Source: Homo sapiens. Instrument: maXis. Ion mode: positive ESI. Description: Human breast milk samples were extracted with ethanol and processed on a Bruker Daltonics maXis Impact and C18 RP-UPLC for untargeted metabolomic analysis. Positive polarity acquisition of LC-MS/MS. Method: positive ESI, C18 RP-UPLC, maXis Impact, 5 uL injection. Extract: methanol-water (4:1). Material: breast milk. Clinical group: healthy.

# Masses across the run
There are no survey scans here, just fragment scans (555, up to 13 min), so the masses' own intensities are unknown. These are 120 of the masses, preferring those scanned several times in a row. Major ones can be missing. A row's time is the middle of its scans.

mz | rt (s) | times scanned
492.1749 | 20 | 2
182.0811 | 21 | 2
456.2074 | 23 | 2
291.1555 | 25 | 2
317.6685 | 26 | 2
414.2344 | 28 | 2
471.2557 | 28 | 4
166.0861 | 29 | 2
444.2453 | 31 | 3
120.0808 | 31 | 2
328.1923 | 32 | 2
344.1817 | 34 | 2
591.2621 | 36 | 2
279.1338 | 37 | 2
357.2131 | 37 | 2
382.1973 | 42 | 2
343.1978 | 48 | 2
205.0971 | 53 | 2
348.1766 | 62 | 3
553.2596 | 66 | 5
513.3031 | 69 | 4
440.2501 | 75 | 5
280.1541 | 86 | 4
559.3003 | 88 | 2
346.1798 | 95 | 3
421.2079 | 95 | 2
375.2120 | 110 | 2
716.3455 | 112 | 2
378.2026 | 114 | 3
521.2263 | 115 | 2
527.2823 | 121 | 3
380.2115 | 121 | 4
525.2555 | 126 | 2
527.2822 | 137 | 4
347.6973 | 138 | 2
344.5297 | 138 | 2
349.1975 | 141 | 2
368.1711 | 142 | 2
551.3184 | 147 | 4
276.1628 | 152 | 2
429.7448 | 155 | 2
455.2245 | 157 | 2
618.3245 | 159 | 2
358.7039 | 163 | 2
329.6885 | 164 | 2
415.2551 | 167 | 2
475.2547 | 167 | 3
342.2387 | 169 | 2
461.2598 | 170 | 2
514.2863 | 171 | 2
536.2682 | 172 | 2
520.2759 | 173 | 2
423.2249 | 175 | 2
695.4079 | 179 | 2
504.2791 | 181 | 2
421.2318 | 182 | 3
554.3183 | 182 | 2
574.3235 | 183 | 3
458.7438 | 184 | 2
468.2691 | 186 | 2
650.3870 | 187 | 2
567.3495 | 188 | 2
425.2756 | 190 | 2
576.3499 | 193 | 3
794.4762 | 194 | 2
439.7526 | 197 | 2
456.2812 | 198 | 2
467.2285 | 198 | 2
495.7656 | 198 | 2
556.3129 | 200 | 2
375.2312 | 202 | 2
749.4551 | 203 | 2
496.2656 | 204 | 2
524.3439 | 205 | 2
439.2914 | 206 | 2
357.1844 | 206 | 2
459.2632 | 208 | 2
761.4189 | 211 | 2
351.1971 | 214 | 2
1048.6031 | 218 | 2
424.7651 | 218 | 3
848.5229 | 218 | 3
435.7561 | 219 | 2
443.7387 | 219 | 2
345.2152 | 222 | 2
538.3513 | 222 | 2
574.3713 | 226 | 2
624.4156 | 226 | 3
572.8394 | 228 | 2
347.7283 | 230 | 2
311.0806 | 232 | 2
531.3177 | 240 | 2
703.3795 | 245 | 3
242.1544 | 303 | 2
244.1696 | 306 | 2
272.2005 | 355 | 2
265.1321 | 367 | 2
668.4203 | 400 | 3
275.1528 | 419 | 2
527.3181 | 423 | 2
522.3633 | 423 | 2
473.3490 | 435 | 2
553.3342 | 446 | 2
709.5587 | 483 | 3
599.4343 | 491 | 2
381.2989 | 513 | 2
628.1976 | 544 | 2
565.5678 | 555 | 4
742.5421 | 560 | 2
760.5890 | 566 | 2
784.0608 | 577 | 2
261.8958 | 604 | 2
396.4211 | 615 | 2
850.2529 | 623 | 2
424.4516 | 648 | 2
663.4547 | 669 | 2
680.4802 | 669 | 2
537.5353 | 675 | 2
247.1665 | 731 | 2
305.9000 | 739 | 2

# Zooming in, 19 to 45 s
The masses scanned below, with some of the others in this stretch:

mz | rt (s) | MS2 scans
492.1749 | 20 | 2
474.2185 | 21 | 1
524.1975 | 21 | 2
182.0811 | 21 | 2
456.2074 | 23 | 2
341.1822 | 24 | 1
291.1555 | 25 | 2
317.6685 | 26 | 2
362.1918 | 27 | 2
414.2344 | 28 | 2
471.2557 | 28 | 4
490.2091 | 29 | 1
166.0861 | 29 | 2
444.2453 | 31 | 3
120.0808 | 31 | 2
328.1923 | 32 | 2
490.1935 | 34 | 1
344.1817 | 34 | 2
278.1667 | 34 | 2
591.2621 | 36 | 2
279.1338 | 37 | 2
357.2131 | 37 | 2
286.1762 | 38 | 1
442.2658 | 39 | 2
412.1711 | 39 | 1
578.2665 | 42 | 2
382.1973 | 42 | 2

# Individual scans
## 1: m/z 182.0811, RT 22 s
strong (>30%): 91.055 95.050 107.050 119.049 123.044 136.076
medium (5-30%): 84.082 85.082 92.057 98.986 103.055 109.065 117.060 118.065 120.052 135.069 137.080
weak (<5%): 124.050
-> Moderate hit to Tyrosine, NC(Cc1ccc(O)cc1)C(=O)O; C9H11NO3 as [M+H]+. The formula is firmer than the structure. Could also be 3-Hydroxyphenylalanine (NC(Cc1cccc(O)c1)C(=O)O). (Organic acids and derivatives / Carboxylic acids and derivatives).
Peak assignments:
- 136.076: C8H10NO+
- 123.044: C7H7O2+
- 119.049: C8H7O+
- 95.050: C6H7O+
- 91.055: C7H7+

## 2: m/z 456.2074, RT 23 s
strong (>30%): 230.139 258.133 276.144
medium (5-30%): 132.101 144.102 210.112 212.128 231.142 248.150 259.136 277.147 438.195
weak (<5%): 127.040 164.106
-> Ion C18H34NO12+, likely [M+H]+ of C18H33NO12; structure open.
Possible structures for C18H33NO12 [M+H]+ (probability):
- CC(C)CC(NCC1(O)OCC(O)C(OC2OC(CO)C(O)C(O)C2O)C1O)C(=O)O, p=23%
- CC(C)CC(NCC1(O)OC(CO)C(OC2OC(CO)C(O)C(O)C2O)C1O)C(=O)O, p=13%
- other, p=64%
Peak assignments:
- 438.195: C18H32NO11+
- 276.144: C12H22NO6+
- 258.133: C12H20NO5+
- 248.150: C11H22NO5+
- 230.139: C11H20NO4+
- 212.128: C11H18NO3+
- 210.112: C11H16NO3+
- 144.102: C7H14NO2+
- 132.101: C6H14NO2+
- 127.040: C6H7O3+

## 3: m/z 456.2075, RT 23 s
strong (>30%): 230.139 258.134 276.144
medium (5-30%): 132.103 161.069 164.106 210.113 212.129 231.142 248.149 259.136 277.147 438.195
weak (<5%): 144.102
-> Ion C18H34NO12+, likely [M+H]+ of C18H33NO12; structure open.
Possible structures for C18H33NO12 [M+H]+ (probability):
- CC(C)CC(NCC1(O)OCC(O)C(OC2OC(CO)C(O)C(O)C2O)C1O)C(=O)O, p=23%
- CC(C)CC(NCC1(O)OC(CO)C(OC2OC(CO)C(O)C(O)C2O)C1O)C(=O)O, p=13%
- other, p=64%
Peak assignments:
- 276.144: C12H22NO6+
- 258.134: C12H20NO5+
- 248.149: C11H22NO5+
- 230.139: C11H20NO4+
- 212.129: C11H18NO3+
- 210.113: C11H16NO3+
- 144.102: C7H14NO2+
- 132.103: C6H14NO2+

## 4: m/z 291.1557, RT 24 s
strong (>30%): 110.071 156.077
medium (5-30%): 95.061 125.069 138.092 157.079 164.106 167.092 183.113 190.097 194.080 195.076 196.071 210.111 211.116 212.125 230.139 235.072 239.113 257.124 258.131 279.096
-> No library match. Formula: undetermined. By mass alone: 156.077 C6H10N3O2+, 138.092 C8H12NO+, 110.071 C5H8N3+.

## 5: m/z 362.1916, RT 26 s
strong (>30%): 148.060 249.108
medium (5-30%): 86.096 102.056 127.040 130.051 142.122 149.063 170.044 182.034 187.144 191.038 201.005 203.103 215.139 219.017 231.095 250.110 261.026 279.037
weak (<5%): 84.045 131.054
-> [M+H]+ of C15H27N3O7; a weak lead is Ile-Thr-Glu, CCC(C)C(N)C(=O)NC(C(=O)NC(CCC(=O)O)C(=O)O)C(C)O or something close to it. Class: Polypeptides.
Peak assignments:
- 249.108: C9H17N2O6+
- 215.139: C10H19N2O3+
- 203.103: C8H15N2O4+
- 187.144: C9H19N2O2+
- 170.044: C7H8NO4+
- 148.060: C5H10NO4+
- 130.051: C5H8NO3+
- 127.040: C6H7O3+
- 102.056: C4H8NO2+
- 86.096: C5H12N+
- 84.045: C4H6NO+

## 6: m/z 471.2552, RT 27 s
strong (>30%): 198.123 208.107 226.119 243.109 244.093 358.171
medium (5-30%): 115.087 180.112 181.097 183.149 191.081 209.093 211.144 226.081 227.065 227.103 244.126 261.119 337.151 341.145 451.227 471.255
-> Ion C20H35N6O7+, likely [M+H]+ of C20H34N6O7; structure open. Class: Polypeptides.
Peak assignments:
- 471.255: C20H35N6O7+ (precursor)
- 358.171: C14H24N5O6+
- 341.145: C14H21N4O6+
- 337.151: C15H21N4O5+
- 261.119: C9H17N4O5+
- 244.126: C5H18N5O6+
- 244.093: C9H14N3O5+
- 243.109: C9H15N4O4+
- 226.119: C10H16N3O3+
- 226.081: C7H10N6O3+•
- 211.144: C11H19N2O2+
- 209.093: C10H13N2O3+
- 208.107: C10H14N3O2+
- 198.123: C9H16N3O2+
- 191.081: C10H11N2O2+
- 183.149: C10H19N2O+
- 181.097: C9H13N2O2+
- 180.112: C7H12N6+•
- 115.087: C5H11N2O+

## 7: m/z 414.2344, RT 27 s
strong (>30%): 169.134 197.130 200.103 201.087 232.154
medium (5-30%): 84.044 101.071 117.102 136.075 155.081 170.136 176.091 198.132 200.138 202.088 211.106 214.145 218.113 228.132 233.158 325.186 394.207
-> Ion C18H32N5O6+, likely [M+H]+ of C18H31N5O6; structure open. Class: Polypeptides.
Possible structures for C18H31N5O6 [M+H]+ (probability):
- CC(NC(=O)C(CCC(N)=O)NC(=O)C(NC(=O)C1CCCN1)C(C)C)C(=O)O (in silico), p=21%
- other, p=79%
Peak assignments:
- 325.186: C15H25N4O4+
- 232.154: C11H22NO4+
- 218.113: C8H16N3O4+
- 214.145: C11H20NO3+
- 201.087: C8H13N2O4+
- 200.138: C9H18N3O2+
- 200.103: C8H14N3O3+
- 197.130: C10H17N2O2+
- 176.091: C7H14NO4+
- 169.134: C9H17N2O+
- 155.081: C7H11N2O2+
- 136.075: C8H10NO+
- 117.102: C5H13N2O+
- 101.071: C4H9N2O+
- 84.044: C4H6NO+

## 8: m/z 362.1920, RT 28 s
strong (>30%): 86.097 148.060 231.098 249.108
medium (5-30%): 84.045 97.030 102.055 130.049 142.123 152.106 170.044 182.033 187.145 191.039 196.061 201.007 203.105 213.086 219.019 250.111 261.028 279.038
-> Ion C15H28N3O7+, likely [M+H]+ of C15H27N3O7; structure open. Class: Polypeptides.
Peak assignments:
- 249.108: C9H17N2O6+
- 231.098: C9H15N2O5+
- 213.086: C9H13N2O4+
- 196.061: C9H10NO4+
- 187.145: C9H19N2O2+
- 170.044: C7H8NO4+
- 152.106: C9H14NO+
- 148.060: C5H10NO4+
- 142.123: C8H16NO+
- 130.049: C5H8NO3+
- 102.055: C4H8NO2+
- 86.097: C5H12N+
- 84.045: C4H6NO+

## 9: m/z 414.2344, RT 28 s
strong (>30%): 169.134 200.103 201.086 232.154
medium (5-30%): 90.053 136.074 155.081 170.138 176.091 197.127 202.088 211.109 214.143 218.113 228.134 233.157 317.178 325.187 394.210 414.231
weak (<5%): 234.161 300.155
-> Ion C18H32N5O6+, likely [M+H]+ of C18H31N5O6; structure open. Class: Polypeptides.
Possible structures for C18H31N5O6 [M+H]+ (probability):
- CC(NC(=O)C(CCC(N)=O)NC(=O)C(NC(=O)C1CCCN1)C(C)C)C(=O)O (in silico), p=21%
- other, p=79%
Peak assignments:
- 414.231: C18H32N5O6+ (precursor)
- 325.187: C15H25N4O4+
- 300.155: C13H22N3O5+
- 232.154: C11H22NO4+
- 228.134: C10H18N3O3+
- 218.113: C8H16N3O4+
- 201.086: C8H13N2O4+
- 200.103: C8H14N3O3+
- 197.127: C8H15N5O+•
- 176.091: C7H14NO4+
- 169.134: C9H17N2O+
- 136.074: C6H8N4+•

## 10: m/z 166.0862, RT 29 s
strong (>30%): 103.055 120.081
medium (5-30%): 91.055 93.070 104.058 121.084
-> Ion formula C9H12NO2+; adduct and structure open.
Peak assignments:
- 120.081: C8H10N+
- 103.055: C8H7+
- 93.070: C7H9+
- 91.055: C7H7+

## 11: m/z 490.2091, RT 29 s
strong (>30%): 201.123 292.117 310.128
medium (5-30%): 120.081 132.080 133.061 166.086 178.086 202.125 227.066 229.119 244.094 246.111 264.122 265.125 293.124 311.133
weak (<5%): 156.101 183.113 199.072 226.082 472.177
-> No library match. Formula: undetermined. By mass alone: 132.080 C9H10N+, 120.081 C8H10N+.

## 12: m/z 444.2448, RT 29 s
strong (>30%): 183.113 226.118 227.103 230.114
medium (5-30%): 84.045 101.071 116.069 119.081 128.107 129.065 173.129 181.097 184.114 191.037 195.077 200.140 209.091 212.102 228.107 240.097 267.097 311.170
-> Ion C19H34N5O7+, likely [M+H]+ of C19H33N5O7; structure open.
Possible structures for C19H33N5O7 [M+H]+ (probability):
- CC(C)C(N)C(=O)NC(C(=O)NC(CCC(N)=O)C(=O)N1CCCC1C(=O)O)C(C)O (in silico), p=14%
- other, p=86%
Peak assignments:
- 267.097: C12H15N2O5+
- 240.097: C10H14N3O4+
- 230.114: C9H16N3O4+
- 227.103: C10H15N2O4+
- 226.118: C10H16N3O3+
- 212.102: C9H14N3O3+
- 209.091: C10H13N2O3+
- 200.140: C9H18N3O2+
- 195.077: C9H11N2O3+
- 183.113: C9H15N2O2+
- 181.097: C9H13N2O2+
- 173.129: C8H17N2O2+
- 128.107: C7H14NO+
- 119.081: C4H11N2O2+
- 101.071: C4H9N2O+
- 84.045: C4H6NO+

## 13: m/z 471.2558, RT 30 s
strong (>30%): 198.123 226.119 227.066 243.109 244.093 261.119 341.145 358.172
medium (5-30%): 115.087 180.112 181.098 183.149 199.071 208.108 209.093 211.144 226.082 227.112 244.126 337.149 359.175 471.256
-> Ion C20H35N6O7+, likely [M+H]+ of C20H34N6O7; structure open. Class: Polypeptides.
Peak assignments:
- 471.256: C20H35N6O7+ (precursor)
- 358.172: C14H24N5O6+
- 341.145: C14H21N4O6+
- 261.119: C9H17N4O5+
- 244.126: C5H18N5O6+
- 244.093: C9H14N3O5+
- 243.109: C9H15N4O4+
- 227.112: C8H19O7+
- 227.066: C9H11N2O5+
- 226.119: C10H16N3O3+
- 226.082: C9H12N3O4+
- 211.144: C11H19N2O2+
- 209.093: C10H13N2O3+
- 208.108: C10H14N3O2+
- 199.071: C8H11N2O4+
- 198.123: C9H16N3O2+
- 183.149: C10H19N2O+
- 181.098: C9H13N2O2+
- 115.087: C5H11N2O+

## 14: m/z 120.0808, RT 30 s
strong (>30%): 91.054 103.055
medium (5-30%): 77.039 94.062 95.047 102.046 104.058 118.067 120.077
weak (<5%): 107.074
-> Ion formula C8H10N+; adduct and structure open.
Peak assignments:
- 103.055: C8H7+
- 102.046: C8H6+•
- 91.054: C7H7+
- 77.039: C6H5+

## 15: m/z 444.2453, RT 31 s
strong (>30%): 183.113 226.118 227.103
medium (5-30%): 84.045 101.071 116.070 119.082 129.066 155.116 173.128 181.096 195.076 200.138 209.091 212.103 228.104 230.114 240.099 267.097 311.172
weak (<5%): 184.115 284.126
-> Ion C19H34N5O7+, likely [M+H]+ of C19H33N5O7; structure open.
Possible structures for C19H33N5O7 [M+H]+ (probability):
- CC(C)C(N)C(=O)NC(C(=O)NC(CCC(N)=O)C(=O)N1CCCC1C(=O)O)C(C)O (in silico), p=14%
- other, p=86%
Peak assignments:
- 311.172: C14H23N4O4+
- 267.097: C12H15N2O5+
- 240.099: C10H14N3O4+
- 230.114: C9H16N3O4+
- 227.103: C10H15N2O4+
- 226.118: C10H16N3O3+
- 212.103: C9H14N3O3+
- 195.076: C9H11N2O3+
- 183.113: C9H15N2O2+
- 181.096: C9H13N2O2+
- 173.128: C8H17N2O2+
- 129.066: C5H9N2O2+
- 119.082: C4H11N2O2+
- 101.071: C4H9N2O+
- 84.045: C4H6NO+

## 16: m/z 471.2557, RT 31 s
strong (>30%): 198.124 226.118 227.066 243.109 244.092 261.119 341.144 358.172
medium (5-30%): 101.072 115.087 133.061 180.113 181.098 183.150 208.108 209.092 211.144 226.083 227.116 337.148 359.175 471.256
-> Ion C20H35N6O7+, likely [M+H]+ of C20H34N6O7; structure open. Class: Polypeptides.
Peak assignments:
- 471.256: C20H35N6O7+ (precursor)
- 358.172: C14H24N5O6+
- 341.144: C14H21N4O6+
- 337.148: C10H21N6O7+
- 261.119: C9H17N4O5+
- 244.092: C9H14N3O5+
- 243.109: C9H15N4O4+
- 227.066: C9H11N2O5+
- 226.118: C10H16N3O3+
- 226.083: C9H12N3O4+
- 211.144: C11H19N2O2+
- 209.092: C10H13N2O3+
- 208.108: C10H14N3O2+
- 198.124: C9H16N3O2+
- 183.150: C10H19N2O+
- 181.098: C9H13N2O2+
- 180.113: C9H14N3O+
- 133.061: C4H9N2O3+
- 115.087: C5H11N2O+
- 101.072: C4H9N2O+

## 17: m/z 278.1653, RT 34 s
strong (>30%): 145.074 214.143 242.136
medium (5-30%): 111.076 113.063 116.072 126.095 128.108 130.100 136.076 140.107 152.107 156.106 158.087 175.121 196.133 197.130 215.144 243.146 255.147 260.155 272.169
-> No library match. Formula: undetermined. Neutral losses: H2O to 260.155. By mass alone: 140.107 C8H14NO+, 128.108 C7H14NO+.

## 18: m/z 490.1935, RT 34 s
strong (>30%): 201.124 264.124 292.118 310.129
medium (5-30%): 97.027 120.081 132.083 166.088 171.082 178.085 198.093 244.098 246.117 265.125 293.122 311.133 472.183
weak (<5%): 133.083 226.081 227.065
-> Ion C21H32NO12+, likely [M+H]+ of C21H31NO12; structure open. Class: Carboxylic acids and derivatives.
Possible structures for C21H31NO12 [M+H]+ (probability):
- O=C(O)C(Cc1ccccc1)NCC1(O)OCC(O)C(OC2OC(CO)C(O)C(O)C2O)C1O, p=24%
- O=C(O)C(Cc1ccccc1)NCC1(O)OC(CO)C(OC2OC(CO)C(O)C(O)C2O)C1O (in silico), p=6%
- other, p=70%
Peak assignments:
- 472.183: C21H30NO11+
- 310.129: C15H20NO6+
- 292.118: C15H18NO5+
- 264.124: C14H18NO4+
- 244.098: C14H14NO3+
- 120.081: C8H10N+

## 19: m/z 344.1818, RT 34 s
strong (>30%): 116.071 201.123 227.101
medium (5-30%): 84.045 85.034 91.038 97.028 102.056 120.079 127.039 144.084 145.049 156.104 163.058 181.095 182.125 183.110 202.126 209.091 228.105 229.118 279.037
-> Ion C15H26N3O6+, likely [M+H]+ of C15H25N3O6; structure open. Class: Carboxylic acids and derivatives.
Possible structures for C15H25N3O6 [M+H]+ (probability):
- Glu-Val-Pro, CC(C)C(NC(=O)C(N)CCC(=O)O)C(=O)N1CCCC1C(=O)O, p=22%
- Val-Glu-Pro, CC(C)C(N)C(=O)NC(CCC(=O)O)C(=O)N1CCCC1C(=O)O, p=12%
- Asp-Ile-Pro, CCC(C)C(NC(=O)C(N)CC(=O)O)C(=O)N1CCCC1C(=O)O, p=9%
- other, p=57%
Peak assignments:
- 229.118: C10H17N2O4+
- 201.123: C9H17N2O3+
- 145.049: C6H9O4+
- 127.039: C6H7O3+
- 116.071: C5H10NO2+
- 102.056: C4H8NO2+
- 97.028: C5H5O2+
- 91.038: C3H7O3+
- 84.045: C4H6NO+

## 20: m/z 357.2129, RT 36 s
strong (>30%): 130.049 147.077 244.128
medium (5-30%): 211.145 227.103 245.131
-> [M+H]+ of C16H28N4O5; a weak lead is Ile-Pro-Gln, CCC(C)C(N)C(=O)N1CCCC1C(=O)NC(CCC(N)=O)C(=O)O or something close to it.
Possible structures for C16H28N4O5 [M+H]+ (probability):
- Ile-Pro-Gln, CCC(C)C(N)C(=O)N1CCCC1C(=O)NC(CCC(N)=O)C(=O)O, p=38%
- Leu-Pro-Gln, CC(C)CC(N)C(=O)N1CCCC1C(=O)NC(CCC(N)=O)C(=O)O, p=20%
- other, p=42%
Peak assignments:
- 244.128: C10H18N3O4+
- 227.103: C10H15N2O4+
- 211.145: C11H19N2O2+
- 147.077: C5H11N2O3+
- 130.049: C5H8NO3+

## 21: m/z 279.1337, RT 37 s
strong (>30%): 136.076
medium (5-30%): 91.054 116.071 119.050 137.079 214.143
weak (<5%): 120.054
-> [M+H]+ of C14H18N2O4: tyrosyl-proline, NC(Cc1ccc(O)cc1)C(=O)N1CCCC1C(=O)O, or an isomer much like it. Class: Carboxylic acids and derivatives.
Peak assignments:
- 136.076: C8H10NO+
- 119.050: C8H7O+
- 116.071: C5H10NO2+
- 91.054: C7H7+

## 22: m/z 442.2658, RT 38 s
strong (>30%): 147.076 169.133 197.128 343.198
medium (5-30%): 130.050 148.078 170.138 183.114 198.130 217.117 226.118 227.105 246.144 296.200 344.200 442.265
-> Ion C20H36N5O6+, likely [M+H]+ of C20H35N5O6; structure open. Class: Polypeptides.
Possible structures for C20H35N5O6 [M+H]+ (probability):
- CC(C)C(N)C(=O)N1CCCC1C(=O)NC(C(=O)NC(CCC(N)=O)C(=O)O)C(C)C (in silico), p=20%
- other, p=80%
Peak assignments:
- 442.265: C20H36N5O6+ (precursor)
- 343.198: C15H27N4O5+
- 246.144: C10H20N3O4+
- 227.105: C13H13N3O+•
- 226.118: C10H16N3O3+
- 197.128: C10H17N2O2+
- 169.133: C9H17N2O+
- 147.076: C5H11N2O3+
- 130.050: C5H8NO3+

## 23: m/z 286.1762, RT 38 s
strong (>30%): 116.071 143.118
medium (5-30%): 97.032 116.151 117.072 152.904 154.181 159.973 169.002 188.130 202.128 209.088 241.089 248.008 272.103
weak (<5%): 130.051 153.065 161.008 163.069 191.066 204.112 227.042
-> Ion C13H24N3O4+, likely [M+H]+ of C13H23N3O4; structure open. Class: Carboxylic acids and derivatives.
Possible structures for C13H23N3O4 [M+H]+ (probability):
- Gly-Leu-Pro, CC(C)CC(NC(=O)CN)C(=O)N1CCCC1C(=O)O, p=14%
- Ile-Gly-Pro, CCC(C)C(N)C(=O)NCC(=O)N1CCCC1C(=O)O, p=11%
- CC(C)CC(N)C(=O)NCC(=O)N1CCCC1C(=O)O, p=11%
- Gly-Ile-Pro, CCC(C)C(NC(=O)CN)C(=O)N1CCCC1C(=O)O, p=10%
- Ala-Val-Pro, CC(N)C(=O)NC(C(=O)N1CCCC1C(=O)O)C(C)C, p=8%
- other, p=46%
Peak assignments:
- 143.118: C7H15N2O+
- 130.051: C5H8NO3+
- 116.071: C5H10NO2+

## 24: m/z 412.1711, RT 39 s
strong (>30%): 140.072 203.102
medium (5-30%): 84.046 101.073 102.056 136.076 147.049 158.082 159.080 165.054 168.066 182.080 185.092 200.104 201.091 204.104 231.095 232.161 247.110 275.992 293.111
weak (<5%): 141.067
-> [M+H]+ of C18H25N3O8; a weak lead is Thr-Glu-Tyr, CC(O)C(N)C(=O)NC(CCC(=O)O)C(=O)NC(Cc1ccc(O)cc1)C(=O)O or something close to it.
Possible structures for C18H25N3O8 [M+H]+ (probability):
- Thr-Glu-Tyr, CC(O)C(N)C(=O)NC(CCC(=O)O)C(=O)NC(Cc1ccc(O)cc1)C(=O)O, p=24%
- other, p=76%
Peak assignments:
- 247.110: C16H13N3+•
- 203.102: C8H15N2O4+
- 201.091: C13H13O2+
- 200.104: C8H14N3O3+
- 185.092: C8H13N2O3+
- 168.066: C8H10NO3+
- 159.080: C11H11O+
- 158.082: C7H12NO3+
- 140.072: C7H10NO2+
- 136.076: C8H10NO+
- 102.056: C4H8NO2+

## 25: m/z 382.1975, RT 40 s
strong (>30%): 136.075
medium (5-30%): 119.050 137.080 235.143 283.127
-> Ion C18H28N3O6+, likely [M+H]+ of C18H27N3O6; structure open. Class: Carboxylic acids and derivatives.
Possible structures for C18H27N3O6 [M+H]+ (probability):
- Tyr-Ser-Leu, CC(C)CC(NC(=O)C(CO)NC(=O)C(N)Cc1ccc(O)cc1)C(=O)O, p=21%
- Tyr-Val-Thr, CC(C)C(NC(=O)C(N)Cc1ccc(O)cc1)C(=O)NC(C(=O)O)C(C)O, p=9%
- Tyr-Leu-Ser, CC(C)CC(NC(=O)C(N)Cc1ccc(O)cc1)C(=O)NC(CO)C(=O)O, p=7%
- Val-Tyr-Thr, CC(C)C(N)C(=O)NC(Cc1ccc(O)cc1)C(=O)NC(C(=O)O)C(C)O, p=6%
- other, p=57%
Peak assignments:
- 136.075: C8H10NO+
- 119.050: C8H7O+

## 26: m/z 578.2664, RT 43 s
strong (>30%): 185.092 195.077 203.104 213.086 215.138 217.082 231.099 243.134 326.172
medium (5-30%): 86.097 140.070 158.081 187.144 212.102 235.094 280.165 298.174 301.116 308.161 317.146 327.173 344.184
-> Ion C23H40N5O12+, likely [M+H]+ of C23H39N5O12; structure open.
Possible structures for C23H39N5O12 [M+H]+ (probability):
- CC(C)CC(NC(=O)C(NC(=O)C(N)CCC(=O)O)C(C)O)C(=O)NC(CCC(=O)O)C(=O)NC(CO)C(=O)O (in silico), p=12%
- CCC(C)C(NC(=O)C(CCC(=O)O)NC(=O)C(N)C(C)O)C(=O)NC(CCC(=O)O)C(=O)NC(CO)C(=O)O (in silico), p=5%
- other, p=83%
Peak assignments:
- 344.184: C17H28O7+•
- 326.172: C15H24N3O5+
- 308.161: C15H22N3O4+
- 280.165: C14H22N3O3+
- 243.134: C11H19N2O4+
- 235.094: C11H13N3O3+•
- 231.099: C9H15N2O5+
- 217.082: C8H13N2O5+
- 213.086: C9H13N2O4+
- 203.104: C8H15N2O4+
- 195.077: C9H11N2O3+
- 187.144: C9H19N2O2+
- 185.092: C8H13N2O3+
- 158.081: C7H12NO3+
- 140.070: C5H8N4O+•
- 86.097: C5H12N+

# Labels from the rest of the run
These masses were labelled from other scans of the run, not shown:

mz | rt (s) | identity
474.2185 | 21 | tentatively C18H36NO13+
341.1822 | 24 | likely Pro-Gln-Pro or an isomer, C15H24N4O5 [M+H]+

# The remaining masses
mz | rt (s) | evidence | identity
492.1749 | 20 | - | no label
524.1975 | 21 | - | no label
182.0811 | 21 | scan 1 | tentatively Tyrosine or an isomer, C9H11NO3 [M+H]+
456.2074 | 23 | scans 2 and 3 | probably C18H33NO12 [M+H]+
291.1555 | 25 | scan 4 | no label
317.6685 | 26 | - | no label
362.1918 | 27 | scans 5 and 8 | tentatively Ile-Thr-Glu or an isomer, C15H27N3O7 [M+H]+
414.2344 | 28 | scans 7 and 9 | probably C18H31N5O6 [M+H]+
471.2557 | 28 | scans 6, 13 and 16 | probably C20H34N6O7 [M+H]+
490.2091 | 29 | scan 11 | no label
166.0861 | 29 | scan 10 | C9H12NO2+
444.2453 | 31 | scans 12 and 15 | probably C19H33N5O7 [M+H]+
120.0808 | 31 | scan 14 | C8H10N+
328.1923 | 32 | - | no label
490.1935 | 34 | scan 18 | probably C21H31NO12 [M+H]+
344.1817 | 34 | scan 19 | probably C15H25N3O6 [M+H]+
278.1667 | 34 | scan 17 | no label
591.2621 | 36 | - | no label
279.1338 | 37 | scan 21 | tyrosyl-proline or an isomer, C14H18N2O4 [M+H]+
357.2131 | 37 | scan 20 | tentatively Ile-Pro-Gln or an isomer, C16H28N4O5 [M+H]+
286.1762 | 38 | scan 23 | probably C13H23N3O4 [M+H]+
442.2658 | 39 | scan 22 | probably C20H35N5O6 [M+H]+
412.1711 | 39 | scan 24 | tentatively Thr-Glu-Tyr or an isomer, C18H25N3O8 [M+H]+
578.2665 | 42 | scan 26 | probably C23H39N5O12 [M+H]+
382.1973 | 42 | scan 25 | probably C18H27N3O6 [M+H]+